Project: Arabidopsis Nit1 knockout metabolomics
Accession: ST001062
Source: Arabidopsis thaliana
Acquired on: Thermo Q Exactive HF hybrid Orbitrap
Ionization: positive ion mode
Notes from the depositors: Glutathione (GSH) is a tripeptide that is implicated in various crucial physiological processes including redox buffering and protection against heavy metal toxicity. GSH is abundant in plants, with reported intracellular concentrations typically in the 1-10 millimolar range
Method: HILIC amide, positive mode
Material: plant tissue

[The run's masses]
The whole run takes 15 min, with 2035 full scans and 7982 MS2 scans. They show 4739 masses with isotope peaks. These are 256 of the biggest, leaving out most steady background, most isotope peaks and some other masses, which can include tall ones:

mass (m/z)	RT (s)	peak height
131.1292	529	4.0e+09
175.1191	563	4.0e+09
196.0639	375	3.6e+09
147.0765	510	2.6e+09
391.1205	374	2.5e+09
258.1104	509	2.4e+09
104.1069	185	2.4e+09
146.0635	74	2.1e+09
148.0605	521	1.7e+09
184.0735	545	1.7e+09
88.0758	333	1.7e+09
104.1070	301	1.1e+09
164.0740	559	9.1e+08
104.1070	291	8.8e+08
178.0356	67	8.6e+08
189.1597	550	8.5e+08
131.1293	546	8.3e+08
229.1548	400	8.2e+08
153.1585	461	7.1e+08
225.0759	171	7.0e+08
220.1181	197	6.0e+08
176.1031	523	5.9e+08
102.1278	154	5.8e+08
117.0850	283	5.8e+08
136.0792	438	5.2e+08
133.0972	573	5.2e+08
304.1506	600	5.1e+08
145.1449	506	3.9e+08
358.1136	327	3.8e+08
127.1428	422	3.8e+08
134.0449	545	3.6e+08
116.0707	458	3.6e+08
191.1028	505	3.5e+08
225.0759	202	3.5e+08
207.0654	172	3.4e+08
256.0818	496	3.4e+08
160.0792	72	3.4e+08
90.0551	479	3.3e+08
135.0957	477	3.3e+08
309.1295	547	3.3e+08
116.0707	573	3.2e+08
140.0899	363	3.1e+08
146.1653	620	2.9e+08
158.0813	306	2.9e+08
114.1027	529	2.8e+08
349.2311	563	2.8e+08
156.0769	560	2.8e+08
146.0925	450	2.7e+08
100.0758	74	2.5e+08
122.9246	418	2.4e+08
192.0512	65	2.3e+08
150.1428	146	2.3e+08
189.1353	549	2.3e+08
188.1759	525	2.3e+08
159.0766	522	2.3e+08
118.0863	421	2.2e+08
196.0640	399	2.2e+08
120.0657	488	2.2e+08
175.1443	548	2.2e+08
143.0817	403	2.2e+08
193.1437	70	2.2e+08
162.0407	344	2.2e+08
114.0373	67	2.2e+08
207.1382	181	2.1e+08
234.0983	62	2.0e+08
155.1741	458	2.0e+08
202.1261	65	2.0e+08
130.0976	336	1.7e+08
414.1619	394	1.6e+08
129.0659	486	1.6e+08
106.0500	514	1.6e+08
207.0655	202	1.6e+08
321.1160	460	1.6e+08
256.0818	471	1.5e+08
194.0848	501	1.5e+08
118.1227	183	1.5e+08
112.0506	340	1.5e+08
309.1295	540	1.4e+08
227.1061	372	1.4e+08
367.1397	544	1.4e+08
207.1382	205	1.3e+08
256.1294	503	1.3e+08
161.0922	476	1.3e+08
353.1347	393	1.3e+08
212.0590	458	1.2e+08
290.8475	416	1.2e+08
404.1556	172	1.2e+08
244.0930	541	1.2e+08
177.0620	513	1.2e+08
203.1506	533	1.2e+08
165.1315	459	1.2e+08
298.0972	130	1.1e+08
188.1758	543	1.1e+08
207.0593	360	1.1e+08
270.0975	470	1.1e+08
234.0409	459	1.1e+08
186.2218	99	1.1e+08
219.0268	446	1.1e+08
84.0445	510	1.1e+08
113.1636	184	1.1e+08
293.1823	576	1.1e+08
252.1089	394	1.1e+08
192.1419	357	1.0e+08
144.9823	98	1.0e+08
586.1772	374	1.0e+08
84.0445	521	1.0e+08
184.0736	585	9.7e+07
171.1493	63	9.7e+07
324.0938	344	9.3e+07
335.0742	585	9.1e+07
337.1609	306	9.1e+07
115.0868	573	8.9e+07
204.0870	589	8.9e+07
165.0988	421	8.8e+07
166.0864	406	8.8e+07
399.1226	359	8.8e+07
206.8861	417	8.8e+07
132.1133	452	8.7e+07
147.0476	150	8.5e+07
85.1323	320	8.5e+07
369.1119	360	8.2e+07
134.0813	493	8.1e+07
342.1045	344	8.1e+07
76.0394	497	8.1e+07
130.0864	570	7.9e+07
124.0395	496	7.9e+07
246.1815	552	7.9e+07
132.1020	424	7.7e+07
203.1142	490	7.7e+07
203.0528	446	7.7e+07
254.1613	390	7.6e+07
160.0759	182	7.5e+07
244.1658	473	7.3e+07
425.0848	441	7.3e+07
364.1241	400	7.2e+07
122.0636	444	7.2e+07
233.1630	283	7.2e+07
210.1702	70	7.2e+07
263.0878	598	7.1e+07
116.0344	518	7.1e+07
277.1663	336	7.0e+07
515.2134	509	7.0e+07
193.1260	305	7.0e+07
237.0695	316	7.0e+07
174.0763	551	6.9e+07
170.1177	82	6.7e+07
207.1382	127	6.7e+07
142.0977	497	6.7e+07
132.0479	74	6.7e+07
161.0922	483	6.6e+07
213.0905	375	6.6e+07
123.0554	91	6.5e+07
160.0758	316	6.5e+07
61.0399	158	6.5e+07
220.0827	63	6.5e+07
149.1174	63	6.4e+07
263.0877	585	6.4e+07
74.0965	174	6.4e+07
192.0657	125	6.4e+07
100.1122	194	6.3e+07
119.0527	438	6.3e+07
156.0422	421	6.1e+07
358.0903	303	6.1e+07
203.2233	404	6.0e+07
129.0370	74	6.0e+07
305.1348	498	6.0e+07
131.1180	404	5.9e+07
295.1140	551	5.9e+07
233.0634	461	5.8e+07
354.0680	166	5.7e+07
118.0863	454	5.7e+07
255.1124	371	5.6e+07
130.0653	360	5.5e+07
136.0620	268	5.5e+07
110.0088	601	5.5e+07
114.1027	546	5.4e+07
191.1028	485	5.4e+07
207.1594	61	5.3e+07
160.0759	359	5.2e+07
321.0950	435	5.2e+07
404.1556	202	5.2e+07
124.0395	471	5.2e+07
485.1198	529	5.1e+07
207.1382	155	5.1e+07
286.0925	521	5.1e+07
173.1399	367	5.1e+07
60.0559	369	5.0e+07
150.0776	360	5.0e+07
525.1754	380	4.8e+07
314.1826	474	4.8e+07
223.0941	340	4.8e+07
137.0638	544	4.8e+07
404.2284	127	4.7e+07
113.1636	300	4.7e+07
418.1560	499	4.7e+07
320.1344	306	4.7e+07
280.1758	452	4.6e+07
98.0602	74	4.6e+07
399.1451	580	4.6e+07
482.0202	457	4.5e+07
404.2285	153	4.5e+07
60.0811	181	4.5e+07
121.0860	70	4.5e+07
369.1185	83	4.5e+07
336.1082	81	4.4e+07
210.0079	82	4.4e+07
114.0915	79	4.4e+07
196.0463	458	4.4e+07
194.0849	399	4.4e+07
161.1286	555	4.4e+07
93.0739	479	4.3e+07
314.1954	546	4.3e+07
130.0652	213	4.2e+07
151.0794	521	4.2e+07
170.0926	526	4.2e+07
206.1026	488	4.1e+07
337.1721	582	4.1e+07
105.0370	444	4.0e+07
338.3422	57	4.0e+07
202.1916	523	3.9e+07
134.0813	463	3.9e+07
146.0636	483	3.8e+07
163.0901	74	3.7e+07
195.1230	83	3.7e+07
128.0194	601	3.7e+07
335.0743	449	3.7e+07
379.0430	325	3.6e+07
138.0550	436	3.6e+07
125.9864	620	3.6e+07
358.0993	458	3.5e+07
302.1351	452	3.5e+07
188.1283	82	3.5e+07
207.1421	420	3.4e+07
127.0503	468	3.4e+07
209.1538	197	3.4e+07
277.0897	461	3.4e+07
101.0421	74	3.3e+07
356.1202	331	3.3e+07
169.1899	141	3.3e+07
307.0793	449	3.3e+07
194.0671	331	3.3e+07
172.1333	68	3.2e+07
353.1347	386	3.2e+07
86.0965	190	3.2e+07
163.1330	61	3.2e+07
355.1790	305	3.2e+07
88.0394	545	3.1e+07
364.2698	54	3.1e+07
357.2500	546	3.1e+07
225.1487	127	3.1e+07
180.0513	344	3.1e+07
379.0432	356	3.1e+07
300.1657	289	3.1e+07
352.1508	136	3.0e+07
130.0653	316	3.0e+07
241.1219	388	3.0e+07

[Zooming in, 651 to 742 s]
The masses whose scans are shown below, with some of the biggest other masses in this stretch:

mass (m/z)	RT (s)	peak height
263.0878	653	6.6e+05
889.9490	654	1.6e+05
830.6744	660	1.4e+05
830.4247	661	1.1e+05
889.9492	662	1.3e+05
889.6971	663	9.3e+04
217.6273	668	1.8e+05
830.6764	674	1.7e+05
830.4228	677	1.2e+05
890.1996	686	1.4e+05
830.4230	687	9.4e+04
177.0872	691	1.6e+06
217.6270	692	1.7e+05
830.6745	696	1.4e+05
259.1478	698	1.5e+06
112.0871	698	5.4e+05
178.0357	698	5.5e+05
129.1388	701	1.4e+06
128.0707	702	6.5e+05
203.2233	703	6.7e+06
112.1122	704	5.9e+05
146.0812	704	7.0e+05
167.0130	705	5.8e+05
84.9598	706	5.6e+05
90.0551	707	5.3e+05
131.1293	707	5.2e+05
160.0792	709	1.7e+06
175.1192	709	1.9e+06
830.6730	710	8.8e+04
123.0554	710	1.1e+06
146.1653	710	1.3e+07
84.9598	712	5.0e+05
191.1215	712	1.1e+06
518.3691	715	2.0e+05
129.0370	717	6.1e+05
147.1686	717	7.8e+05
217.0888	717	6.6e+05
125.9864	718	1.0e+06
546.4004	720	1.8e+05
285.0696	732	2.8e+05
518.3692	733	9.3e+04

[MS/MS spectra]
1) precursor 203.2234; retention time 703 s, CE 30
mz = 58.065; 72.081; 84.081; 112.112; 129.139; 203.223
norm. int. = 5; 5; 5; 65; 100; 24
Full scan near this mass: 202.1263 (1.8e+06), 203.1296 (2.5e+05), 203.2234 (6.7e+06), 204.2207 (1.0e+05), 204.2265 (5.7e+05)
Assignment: [M+H]+, C10H26N4, NCCCNCCCCNCCCN, Spermine [level 2].
Peaks:
- m/z 58.065 C3H8N+
- m/z 72.081 C4H10N+
- m/z 84.081 C5H10N+
- m/z 129.139 C7H17N2+ (piece *CCCCNCCCN)
- m/z 203.223 C10H27N4+ (precursor)

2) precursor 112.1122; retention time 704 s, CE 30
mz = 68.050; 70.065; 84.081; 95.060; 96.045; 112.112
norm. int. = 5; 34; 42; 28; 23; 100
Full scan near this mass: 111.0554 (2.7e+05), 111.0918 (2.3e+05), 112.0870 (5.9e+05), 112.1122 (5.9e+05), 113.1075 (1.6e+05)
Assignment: Composition C7H14N+; not identified further. Possibly formed in the source. Estimated probability 1.00.
Peaks:
- m/z 68.050 C4H6N+ (C3H8 lost)
- m/z 70.065 C4H8N+ (C3H6 lost)
- m/z 84.081 C5H10N+ (C2H4 lost)
- m/z 112.112 C7H14N+ (precursor)

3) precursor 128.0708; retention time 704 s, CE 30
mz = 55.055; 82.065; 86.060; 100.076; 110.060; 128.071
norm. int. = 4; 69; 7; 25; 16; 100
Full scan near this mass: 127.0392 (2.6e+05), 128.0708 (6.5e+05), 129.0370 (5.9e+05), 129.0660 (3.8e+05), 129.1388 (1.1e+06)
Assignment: Composition C6H10NO2+; not identified further. Estimated probability 1.00.
Peaks:
- m/z 55.055 C4H7+ (C2H3NO2 lost)
- m/z 82.065 C5H8N+ (CH2O2 lost)
- m/z 86.060 C4H8NO+ (C2H2O lost)
- m/z 100.076 C5H10NO+ (CO lost)
- m/z 110.060 C6H8NO+ (H2O lost)
- m/z 128.071 C6H10NO2+ (precursor)

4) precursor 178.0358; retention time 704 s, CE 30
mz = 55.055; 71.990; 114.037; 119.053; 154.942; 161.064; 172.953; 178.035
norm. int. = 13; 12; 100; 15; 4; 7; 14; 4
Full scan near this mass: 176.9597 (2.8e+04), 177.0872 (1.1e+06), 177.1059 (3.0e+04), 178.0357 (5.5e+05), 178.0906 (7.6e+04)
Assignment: [M+H]+ of C6H11NOS2: sulforaphane, C[S+]([O-])CCCCN=C=S, or an isomer much like it. Estimated probability 0.94. Likely class: Sulfoxides.
Peaks:
- m/z 55.055 C4H7+
- m/z 71.990 C2H2NS+
- m/z 114.037 C5H8NS+ (CH4OS lost)
- m/z 119.053 C5H11OS+ (CHNS lost)
- m/z 178.035 C6H12NOS2+ (precursor)
Structure candidates for C6H11NOS2 [M+H]+, most likely first:
- sulforaphane, C[S+]([O-])CCCCN=C=S: 46%
- other: 54%

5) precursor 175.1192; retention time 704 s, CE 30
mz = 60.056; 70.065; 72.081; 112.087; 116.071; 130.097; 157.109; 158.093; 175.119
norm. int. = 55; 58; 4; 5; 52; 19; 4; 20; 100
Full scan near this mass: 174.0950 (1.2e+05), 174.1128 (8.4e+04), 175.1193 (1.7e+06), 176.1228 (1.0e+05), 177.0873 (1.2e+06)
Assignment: [M+H]+ of Arginine (C6H14N4O2); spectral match. NC(N)=NCCCC(N)C(=O)O.
Peaks:
- m/z 70.065 C4H8N+
- m/z 72.081 C4H10N+
- m/z 112.087 C5H10N3+ (CH5NO2 lost)
- m/z 116.071 C5H10NO2+ (piece *CCCC(N)C(=O)O)
- m/z 130.097 C5H12N3O+ (CH3NO lost)
- m/z 157.109 C6H13N4O+ (H2O lost)
- m/z 158.093 C6H12N3O2+ (NH3 lost)
- m/z 175.119 C6H15N4O2+ (precursor)

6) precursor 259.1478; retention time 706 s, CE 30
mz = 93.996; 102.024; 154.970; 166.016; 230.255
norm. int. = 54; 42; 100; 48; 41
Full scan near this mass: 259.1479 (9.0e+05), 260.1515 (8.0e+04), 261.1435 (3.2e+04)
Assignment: Likely inorganic or metal-containing ion. This scan alone may not settle the call. Estimated probability 0.78.

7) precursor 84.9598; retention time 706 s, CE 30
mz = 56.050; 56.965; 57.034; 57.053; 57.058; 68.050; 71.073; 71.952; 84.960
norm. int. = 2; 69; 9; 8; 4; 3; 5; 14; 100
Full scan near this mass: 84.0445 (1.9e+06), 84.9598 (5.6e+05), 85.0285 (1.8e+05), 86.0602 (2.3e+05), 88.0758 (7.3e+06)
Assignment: Likely inorganic or metal-containing ion. This scan alone may not settle the call. Estimated probability 0.78.

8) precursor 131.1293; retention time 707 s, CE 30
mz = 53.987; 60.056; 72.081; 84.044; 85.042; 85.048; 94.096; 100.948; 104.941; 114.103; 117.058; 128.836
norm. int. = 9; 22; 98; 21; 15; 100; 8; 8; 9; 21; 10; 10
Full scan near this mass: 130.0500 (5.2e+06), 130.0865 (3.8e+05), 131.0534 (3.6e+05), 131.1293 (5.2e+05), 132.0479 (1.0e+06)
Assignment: Composition C5H15N4+; not identified further. Estimated probability 0.98. Likely class: Organonitrogen compounds. This scan alone may not settle the call.
Peaks:
- m/z 72.081 C4H10N+ (CH5N3 lost)
- m/z 114.103 C5H12N3+ (NH3 lost)

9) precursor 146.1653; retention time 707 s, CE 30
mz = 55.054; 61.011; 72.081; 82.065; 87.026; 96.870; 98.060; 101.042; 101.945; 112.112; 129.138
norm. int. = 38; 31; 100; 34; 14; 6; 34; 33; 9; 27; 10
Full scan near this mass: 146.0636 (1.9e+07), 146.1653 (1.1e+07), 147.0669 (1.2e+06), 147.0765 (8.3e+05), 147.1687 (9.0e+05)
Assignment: Tentatively spermidine, NCCCCNCCCN (C7H19N3, [M+H]+). The spectrum may be mixed.

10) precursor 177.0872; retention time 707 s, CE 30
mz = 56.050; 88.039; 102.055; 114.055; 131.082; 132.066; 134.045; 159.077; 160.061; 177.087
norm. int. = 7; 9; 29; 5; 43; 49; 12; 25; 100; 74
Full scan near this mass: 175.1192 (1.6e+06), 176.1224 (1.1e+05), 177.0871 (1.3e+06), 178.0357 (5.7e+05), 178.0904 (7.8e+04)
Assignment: Likely 2-[2-aminoethyl(carboxymethyl)amino]acetic acid, NCCN(CC(=O)O)CC(=O)O (C6H12N2O4, [M+H]+). Estimated probability 0.71. Likely class: Carboxylic acids and derivatives.
Peaks:
- m/z 56.050 C3H6N+
- m/z 88.039 C3H6NO2+ (C3H7NO2 lost)
- m/z 102.055 C4H8NO2+ (C2H5NO2 lost)
- m/z 114.055 C5H8NO2+ (CH5NO2 lost)
- m/z 131.082 C5H11N2O2+ (CH2O2 lost)
- m/z 132.066 C5H10NO3+ (CH3NO lost)
- m/z 134.045 C4H8NO4+ (C2H5N lost)
- m/z 159.077 C6H11N2O3+ (H2O lost)
- m/z 160.061 C6H10NO4+ (NH3 lost)
- m/z 177.087 C6H13N2O4+ (precursor)
Structure candidates for C6H12N2O4 [M+H]+, most likely first:
- 2-[2-aminoethyl(carboxymethyl)amino]acetic acid, NCCN(CC(=O)O)CC(=O)O: 71%
- Ethylenediaminediacetic acid, O=C(O)CNCCNCC(=O)O: 4%
- other: 25%

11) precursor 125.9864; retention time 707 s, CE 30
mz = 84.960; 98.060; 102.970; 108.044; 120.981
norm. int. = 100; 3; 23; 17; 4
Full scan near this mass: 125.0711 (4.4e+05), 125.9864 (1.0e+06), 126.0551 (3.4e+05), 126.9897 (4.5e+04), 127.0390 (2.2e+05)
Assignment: Reads as calcium adduct ion (CaC3H4NO2+). Estimated probability 0.65.

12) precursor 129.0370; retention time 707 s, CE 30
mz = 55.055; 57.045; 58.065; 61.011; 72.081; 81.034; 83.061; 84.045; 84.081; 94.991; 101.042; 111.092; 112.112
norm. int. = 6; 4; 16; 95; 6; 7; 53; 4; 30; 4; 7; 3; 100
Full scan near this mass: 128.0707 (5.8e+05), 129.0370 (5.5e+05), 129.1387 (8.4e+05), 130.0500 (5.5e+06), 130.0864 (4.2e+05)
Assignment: Low-mass fragments fit 83.061 C4H7N2+, 81.034 C5H5O+, 55.055 C4H7+. No confident formula. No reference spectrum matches. The spectrum may be mixed.

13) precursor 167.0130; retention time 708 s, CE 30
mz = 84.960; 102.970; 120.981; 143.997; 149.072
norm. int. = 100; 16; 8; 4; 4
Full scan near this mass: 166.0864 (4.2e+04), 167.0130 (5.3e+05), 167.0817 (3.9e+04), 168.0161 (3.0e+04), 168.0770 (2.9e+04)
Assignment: Likely inorganic or metal-containing ion. Estimated probability 0.80.

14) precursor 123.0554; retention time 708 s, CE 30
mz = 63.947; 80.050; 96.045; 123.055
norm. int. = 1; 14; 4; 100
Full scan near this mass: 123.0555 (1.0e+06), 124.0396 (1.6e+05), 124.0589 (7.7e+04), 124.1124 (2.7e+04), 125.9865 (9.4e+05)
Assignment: C6H7N2O+; most likely C6H6N2O as [M+H]+. No structure assigned. Estimated probability 0.80.
Peaks:
- m/z 80.050 C5H6N+ (HNCO lost)
- m/z 96.045 C5H6NO+ (HCN lost)
- m/z 123.055 C6H7N2O+ (precursor)
Structure candidates for C6H6N2O [M+H]+, most likely first:
- Nicotinamide, NC(=O)c1cccnc1: 48%
- Isonicotinamide, NC(=O)c1ccncc1: 21%
- other: 31%

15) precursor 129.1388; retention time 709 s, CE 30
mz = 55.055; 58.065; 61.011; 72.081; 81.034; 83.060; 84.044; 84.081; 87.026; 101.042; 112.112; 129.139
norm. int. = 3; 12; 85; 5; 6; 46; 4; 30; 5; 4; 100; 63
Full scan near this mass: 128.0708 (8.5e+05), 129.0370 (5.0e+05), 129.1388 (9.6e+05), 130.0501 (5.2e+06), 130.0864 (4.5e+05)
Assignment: C7H17N2+; most likely C7H16N2 as [M+H]+. No structure assigned. This scan alone may not settle the call. Estimated probability 0.90. The spectrum may be mixed.
Peaks:
- m/z 58.065 C3H8N+ (C4H9N lost)
- m/z 72.081 C4H10N+ (C3H7N lost)
- m/z 84.081 C5H10N+ (C2H7N lost)
- m/z 112.112 C7H14N+ (NH3 lost)
- m/z 129.139 C7H17N2+ (precursor)

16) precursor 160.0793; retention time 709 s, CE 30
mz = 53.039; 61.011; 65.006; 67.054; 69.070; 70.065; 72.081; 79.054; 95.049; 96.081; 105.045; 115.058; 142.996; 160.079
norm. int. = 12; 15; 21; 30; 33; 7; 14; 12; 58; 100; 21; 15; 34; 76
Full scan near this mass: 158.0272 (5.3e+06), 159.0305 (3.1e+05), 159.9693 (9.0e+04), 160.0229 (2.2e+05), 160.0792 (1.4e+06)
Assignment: Tentatively 6-methylsulfinylhexanenitrile, C[S+]([O-])CCCCCC#N (C7H13NOS, [M+H]+). Estimated probability 0.51.
Peaks:
- m/z 53.039 C4H5+
- m/z 61.011 C2H5S+ (C5H9NO lost)
- m/z 65.006 CH5OS+ (C6H9N lost)
- m/z 67.054 C5H7+ (C2H7NOS lost)
- m/z 69.070 C5H9+ (C2H5NOS lost)
- m/z 70.065 C4H8N+ (C3H6OS lost)
- m/z 72.081 C4H10N+ (C3H4OS lost)
- m/z 79.054 C6H7+
- m/z 95.049 C6H7O+
- m/z 96.081 C6H10N+ (CH4OS lost)
- m/z 115.058 C6H11S+ (CH3NO lost)
- m/z 160.079 C7H14NOS+ (precursor)
Structure candidates for C7H13NOS [M+H]+, most likely first:
- 6-methylsulfinylhexanenitrile, C[S+]([O-])CCCCCC#N: 51%
- 6-(methylthio)hexanenitrile oxide, CSCCCCCC#[N+][O-]: 7%
- other: 42%

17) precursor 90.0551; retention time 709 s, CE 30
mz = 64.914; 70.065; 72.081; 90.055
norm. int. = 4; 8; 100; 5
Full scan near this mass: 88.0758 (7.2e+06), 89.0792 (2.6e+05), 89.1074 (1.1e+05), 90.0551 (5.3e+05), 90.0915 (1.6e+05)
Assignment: Tentative composition C3H8NO2+. Some main peaks are unassigned, so the spectrum may be mixed.

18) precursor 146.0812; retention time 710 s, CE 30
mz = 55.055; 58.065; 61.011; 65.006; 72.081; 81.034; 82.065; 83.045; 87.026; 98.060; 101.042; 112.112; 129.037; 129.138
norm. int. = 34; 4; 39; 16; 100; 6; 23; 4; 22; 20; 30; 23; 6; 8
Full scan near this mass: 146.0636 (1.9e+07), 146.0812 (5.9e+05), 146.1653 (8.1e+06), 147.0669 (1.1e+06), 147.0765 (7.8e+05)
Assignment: C6H12NO3+; most likely C6H11NO3 as [M+H]+. No structure assigned. Estimated probability 0.88. Likely class: Carboxylic acids and derivatives. The spectrum may be mixed.
Peaks:
- m/z 55.055 C4H7+ (C2H5NO3 lost)
- m/z 72.081 C4H10N+ (C2H2O3 lost)
- m/z 81.034 C5H5O+
- m/z 82.065 C5H8N+ (CH2O2 + H2O lost)
- m/z 98.060 C5H8NO+ (CH4O2 lost)
Structure candidates for C6H11NO3 [M+H]+, most likely first:
- 2-formamido-3-methylbutanoic acid, CC(C)C(NC=O)C(=O)O: 7%
- 3-amino-4-methyl-2-oxopentanoic acid, CC(C)C(N)C(=O)C(=O)O: 5%
- N-Isobutyrylglycine, CC(C)C(=O)NCC(=O)O: 4%
- other: 84%

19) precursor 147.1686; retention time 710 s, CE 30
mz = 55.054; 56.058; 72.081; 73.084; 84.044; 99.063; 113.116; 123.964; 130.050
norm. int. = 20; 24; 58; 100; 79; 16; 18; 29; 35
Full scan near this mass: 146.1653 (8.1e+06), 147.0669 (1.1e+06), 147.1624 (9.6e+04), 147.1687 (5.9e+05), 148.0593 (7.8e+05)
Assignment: Composition C7H20N3+; not identified further. What was isolated is the M+1 isotope of that ion. The spectrum may be mixed.

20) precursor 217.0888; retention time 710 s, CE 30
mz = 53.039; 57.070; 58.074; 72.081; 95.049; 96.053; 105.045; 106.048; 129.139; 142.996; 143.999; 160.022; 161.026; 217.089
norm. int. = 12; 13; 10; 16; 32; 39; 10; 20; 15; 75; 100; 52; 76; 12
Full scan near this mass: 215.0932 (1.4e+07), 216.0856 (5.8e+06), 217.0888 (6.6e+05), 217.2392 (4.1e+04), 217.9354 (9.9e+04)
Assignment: Reads as magnesium adduct ion (MgC4H16N3O4Na+). Estimated probability 0.55.

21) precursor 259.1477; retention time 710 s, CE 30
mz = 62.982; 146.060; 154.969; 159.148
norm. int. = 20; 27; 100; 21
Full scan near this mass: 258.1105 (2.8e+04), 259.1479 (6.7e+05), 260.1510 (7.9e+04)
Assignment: Likely inorganic or metal-containing ion. This scan alone may not settle the call. Estimated probability 0.78.

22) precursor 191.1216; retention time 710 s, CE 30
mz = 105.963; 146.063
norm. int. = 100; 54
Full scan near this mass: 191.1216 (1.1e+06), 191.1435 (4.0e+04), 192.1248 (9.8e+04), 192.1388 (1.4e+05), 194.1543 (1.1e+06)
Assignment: Likely inorganic or metal-containing ion. This scan alone may not settle the call. Estimated probability 0.78.

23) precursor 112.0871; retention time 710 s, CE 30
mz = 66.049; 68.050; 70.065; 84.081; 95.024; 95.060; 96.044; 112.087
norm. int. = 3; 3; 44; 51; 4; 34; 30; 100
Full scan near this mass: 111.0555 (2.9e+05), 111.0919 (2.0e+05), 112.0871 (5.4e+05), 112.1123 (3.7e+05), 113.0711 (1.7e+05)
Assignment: C5H10N3+; most likely C5H9N3 as [M+H]+. No structure assigned. The spectrum may be mixed.

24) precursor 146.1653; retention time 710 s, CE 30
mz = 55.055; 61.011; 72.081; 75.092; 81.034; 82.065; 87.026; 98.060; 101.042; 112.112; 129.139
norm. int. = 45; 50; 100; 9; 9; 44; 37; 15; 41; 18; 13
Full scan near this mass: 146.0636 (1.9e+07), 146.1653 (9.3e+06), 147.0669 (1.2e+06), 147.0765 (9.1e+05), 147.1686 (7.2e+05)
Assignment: Tentatively spermidine, NCCCCNCCCN (C7H19N3, [M+H]+). The spectrum may be mixed.

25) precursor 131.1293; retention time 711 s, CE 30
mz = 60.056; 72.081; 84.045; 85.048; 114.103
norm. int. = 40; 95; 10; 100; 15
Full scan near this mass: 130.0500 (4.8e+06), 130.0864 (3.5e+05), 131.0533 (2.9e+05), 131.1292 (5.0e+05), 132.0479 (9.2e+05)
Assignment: Tentatively Agmatine, N=C(N)NCCCCN (C5H14N4, [M+H]+). Estimated probability 0.69. Likely class: Organonitrogen compounds.
Peaks:
- m/z 72.081 C4H10N+ (CH5N3 lost)
- m/z 114.103 C5H12N3+ (NH3 lost)
Structure candidates for C5H14N4 [M+H]+, most likely first:
- Agmatine, N=C(N)NCCCCN: 69%
- other: 31%

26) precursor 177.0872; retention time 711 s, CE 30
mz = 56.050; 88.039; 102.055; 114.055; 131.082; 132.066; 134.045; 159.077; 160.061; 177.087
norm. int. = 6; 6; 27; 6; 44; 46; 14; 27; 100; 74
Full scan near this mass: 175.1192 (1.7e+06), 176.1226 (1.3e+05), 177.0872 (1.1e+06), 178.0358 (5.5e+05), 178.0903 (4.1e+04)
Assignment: Likely 2-[2-aminoethyl(carboxymethyl)amino]acetic acid, NCCN(CC(=O)O)CC(=O)O (C6H12N2O4, [M+H]+). Estimated probability 0.71. Likely class: Carboxylic acids and derivatives.
Peaks:
- m/z 56.050 C3H6N+
- m/z 88.039 C3H6NO2+ (C3H7NO2 lost)
- m/z 102.055 C4H8NO2+ (C2H5NO2 lost)
- m/z 114.055 C5H8NO2+ (CH5NO2 lost)
- m/z 131.082 C5H11N2O2+ (CH2O2 lost)
- m/z 132.066 C5H10NO3+ (CH3NO lost)
- m/z 134.045 C4H8NO4+ (C2H5N lost)
- m/z 159.077 C6H11N2O3+ (H2O lost)
- m/z 160.061 C6H10NO4+ (NH3 lost)
- m/z 177.087 C6H13N2O4+ (precursor)
Structure candidates for C6H12N2O4 [M+H]+, most likely first:
- 2-[2-aminoethyl(carboxymethyl)amino]acetic acid, NCCN(CC(=O)O)CC(=O)O: 71%
- Ethylenediaminediacetic acid, O=C(O)CNCCNCC(=O)O: 4%
- other: 25%

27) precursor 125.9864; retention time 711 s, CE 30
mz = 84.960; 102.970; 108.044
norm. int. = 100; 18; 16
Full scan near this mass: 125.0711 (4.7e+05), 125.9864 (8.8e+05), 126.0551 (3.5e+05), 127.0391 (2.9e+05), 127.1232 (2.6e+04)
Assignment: Reads as calcium adduct ion (CaC3H4NO2+). Estimated probability 0.65.

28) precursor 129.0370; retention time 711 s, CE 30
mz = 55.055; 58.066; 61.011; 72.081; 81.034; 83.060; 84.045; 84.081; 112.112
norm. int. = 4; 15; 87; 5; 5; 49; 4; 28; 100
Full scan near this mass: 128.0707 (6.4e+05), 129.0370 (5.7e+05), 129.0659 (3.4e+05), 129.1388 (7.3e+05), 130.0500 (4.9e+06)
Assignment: Low-mass fragments fit 83.060 C4H7N2+. No confident formula. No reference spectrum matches. The spectrum may be mixed.

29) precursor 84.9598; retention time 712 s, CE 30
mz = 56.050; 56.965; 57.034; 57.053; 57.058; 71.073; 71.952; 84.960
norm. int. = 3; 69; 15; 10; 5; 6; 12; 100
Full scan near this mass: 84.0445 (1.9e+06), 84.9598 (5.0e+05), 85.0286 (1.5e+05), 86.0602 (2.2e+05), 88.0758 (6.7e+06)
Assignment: Likely inorganic or metal-containing ion. This scan alone may not settle the call. Estimated probability 0.78.

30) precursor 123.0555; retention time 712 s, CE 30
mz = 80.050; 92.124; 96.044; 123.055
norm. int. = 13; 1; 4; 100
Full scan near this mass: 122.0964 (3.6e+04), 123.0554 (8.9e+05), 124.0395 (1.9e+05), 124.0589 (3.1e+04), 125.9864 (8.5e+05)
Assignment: [M+H]+ of C6H6N2O; a weak lead is Nicotinamide, NC(=O)c1cccnc1 or something close to it. Estimated probability 0.52.
Peaks:
- m/z 80.050 C5H6N+ (HNCO lost)
- m/z 96.044 C5H6NO+ (HCN lost)
- m/z 123.055 C6H7N2O+ (precursor)
Structure candidates for C6H6N2O [M+H]+, most likely first:
- Nicotinamide, NC(=O)c1cccnc1: 49%
- Isonicotinamide, NC(=O)c1ccncc1: 20%
- other: 31%

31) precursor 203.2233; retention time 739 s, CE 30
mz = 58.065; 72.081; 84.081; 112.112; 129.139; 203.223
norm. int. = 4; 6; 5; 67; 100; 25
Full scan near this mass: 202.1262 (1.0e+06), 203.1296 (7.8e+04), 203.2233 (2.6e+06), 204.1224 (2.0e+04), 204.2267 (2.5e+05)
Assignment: Level 2: Spermine | C10H26N4 | [M+H]+ | NCCCNCCCCNCCCN. Class: Organonitrogen compounds.
Peaks:
- m/z 58.065 C3H8N+
- m/z 72.081 C4H10N+
- m/z 84.081 C5H10N+
- m/z 129.139 C7H17N2+ (piece *CCCCNCCCN)
- m/z 203.223 C10H27N4+ (precursor)

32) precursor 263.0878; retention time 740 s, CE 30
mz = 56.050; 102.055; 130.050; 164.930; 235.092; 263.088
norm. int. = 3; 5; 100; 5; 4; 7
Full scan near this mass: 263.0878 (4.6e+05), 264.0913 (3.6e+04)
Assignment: C9H15N2O7+; most likely C9H14N2O7 as [M+H]+. No structure assigned. Estimated probability 0.98. Likely class: Carboxylic acids and derivatives.
Peaks:
- m/z 102.055 C4H8NO2+
- m/z 130.050 C5H8NO3+
- m/z 235.092 C8H15N2O6+ (CO lost)
- m/z 263.088 C9H15N2O7+ (precursor)
Structure candidates for C9H14N2O7 [M+H]+, most likely first:
- O=CN(CCN(CC(=O)O)CC(=O)O)CC(=O)O (in silico): 21%
- other: 79%

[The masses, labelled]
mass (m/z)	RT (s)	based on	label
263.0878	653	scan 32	probably C9H14N2O7 [M+H]+
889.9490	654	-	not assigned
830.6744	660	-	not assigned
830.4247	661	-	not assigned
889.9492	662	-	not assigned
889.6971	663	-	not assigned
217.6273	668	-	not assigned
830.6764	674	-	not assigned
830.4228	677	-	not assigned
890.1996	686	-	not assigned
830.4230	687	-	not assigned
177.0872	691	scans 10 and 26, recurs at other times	likely 2-[2-aminoethyl(carboxymethyl)amino]acetic acid, C6H12N2O4 [M+H]+, usually a lab contaminant (perhaps background, or a peak's tail)
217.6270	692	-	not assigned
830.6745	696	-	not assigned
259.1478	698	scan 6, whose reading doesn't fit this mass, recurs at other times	not assigned (perhaps background, or a peak's tail)
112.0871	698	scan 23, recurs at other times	probably C5H9N3 [M+H]+ (the spectrum may be mixed) (perhaps background, or a peak's tail)
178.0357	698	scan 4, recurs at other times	sulforaphane or an isomer, C6H11NOS2 [M+H]+ (perhaps background, or a peak's tail)
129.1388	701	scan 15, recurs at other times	probably C7H16N2 [M+H]+ (the spectrum may be mixed) (perhaps background, or a peak's tail)
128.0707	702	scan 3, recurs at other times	C6H10NO2+ (perhaps background, or a peak's tail)
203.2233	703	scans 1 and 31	putatively Spermine, C10H26N4 [M+H]+
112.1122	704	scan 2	C7H14N+
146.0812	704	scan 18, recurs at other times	probably C6H11NO3 [M+H]+ (the spectrum may be mixed) (perhaps background, or a peak's tail)
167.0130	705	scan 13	probably an inorganic or metal-containing ion
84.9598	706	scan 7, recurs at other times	probably an inorganic or metal-containing ion (perhaps background, or a peak's tail)
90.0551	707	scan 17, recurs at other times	tentatively C3H8NO2+ (the spectrum may be mixed) (perhaps background, or a peak's tail)
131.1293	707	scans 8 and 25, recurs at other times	tentatively Agmatine, C5H14N4 [M+H]+ (perhaps background, or a peak's tail)
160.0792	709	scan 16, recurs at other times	tentatively 6-methylsulfinylhexanenitrile, C7H13NOS [M+H]+ (perhaps background, or a peak's tail)
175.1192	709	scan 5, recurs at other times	putatively Arginine, C6H14N4O2 [M+H]+ (perhaps background, or a peak's tail)
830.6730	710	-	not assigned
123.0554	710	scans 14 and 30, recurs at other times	tentatively Nicotinamide or an isomer, C6H6N2O [M+H]+ (perhaps background, or a peak's tail)
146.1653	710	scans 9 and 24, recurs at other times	tentatively spermidine, C7H19N3 [M+H]+ (the spectrum may be mixed) (perhaps background, or a peak's tail)
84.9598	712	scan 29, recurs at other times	probably an inorganic or metal-containing ion (perhaps background, or a peak's tail)
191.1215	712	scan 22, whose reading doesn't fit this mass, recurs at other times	not assigned (perhaps background, or a peak's tail)
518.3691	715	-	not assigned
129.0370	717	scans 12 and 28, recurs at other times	not assigned (perhaps background, or a peak's tail)
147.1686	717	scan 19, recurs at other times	perhaps an isotope peak of C7H20N3+ (perhaps background, or a peak's tail)
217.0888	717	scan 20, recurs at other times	probably a magnesium adduct ion (perhaps background, or a peak's tail)
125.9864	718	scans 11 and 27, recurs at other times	probably a calcium adduct ion (perhaps background, or a peak's tail)
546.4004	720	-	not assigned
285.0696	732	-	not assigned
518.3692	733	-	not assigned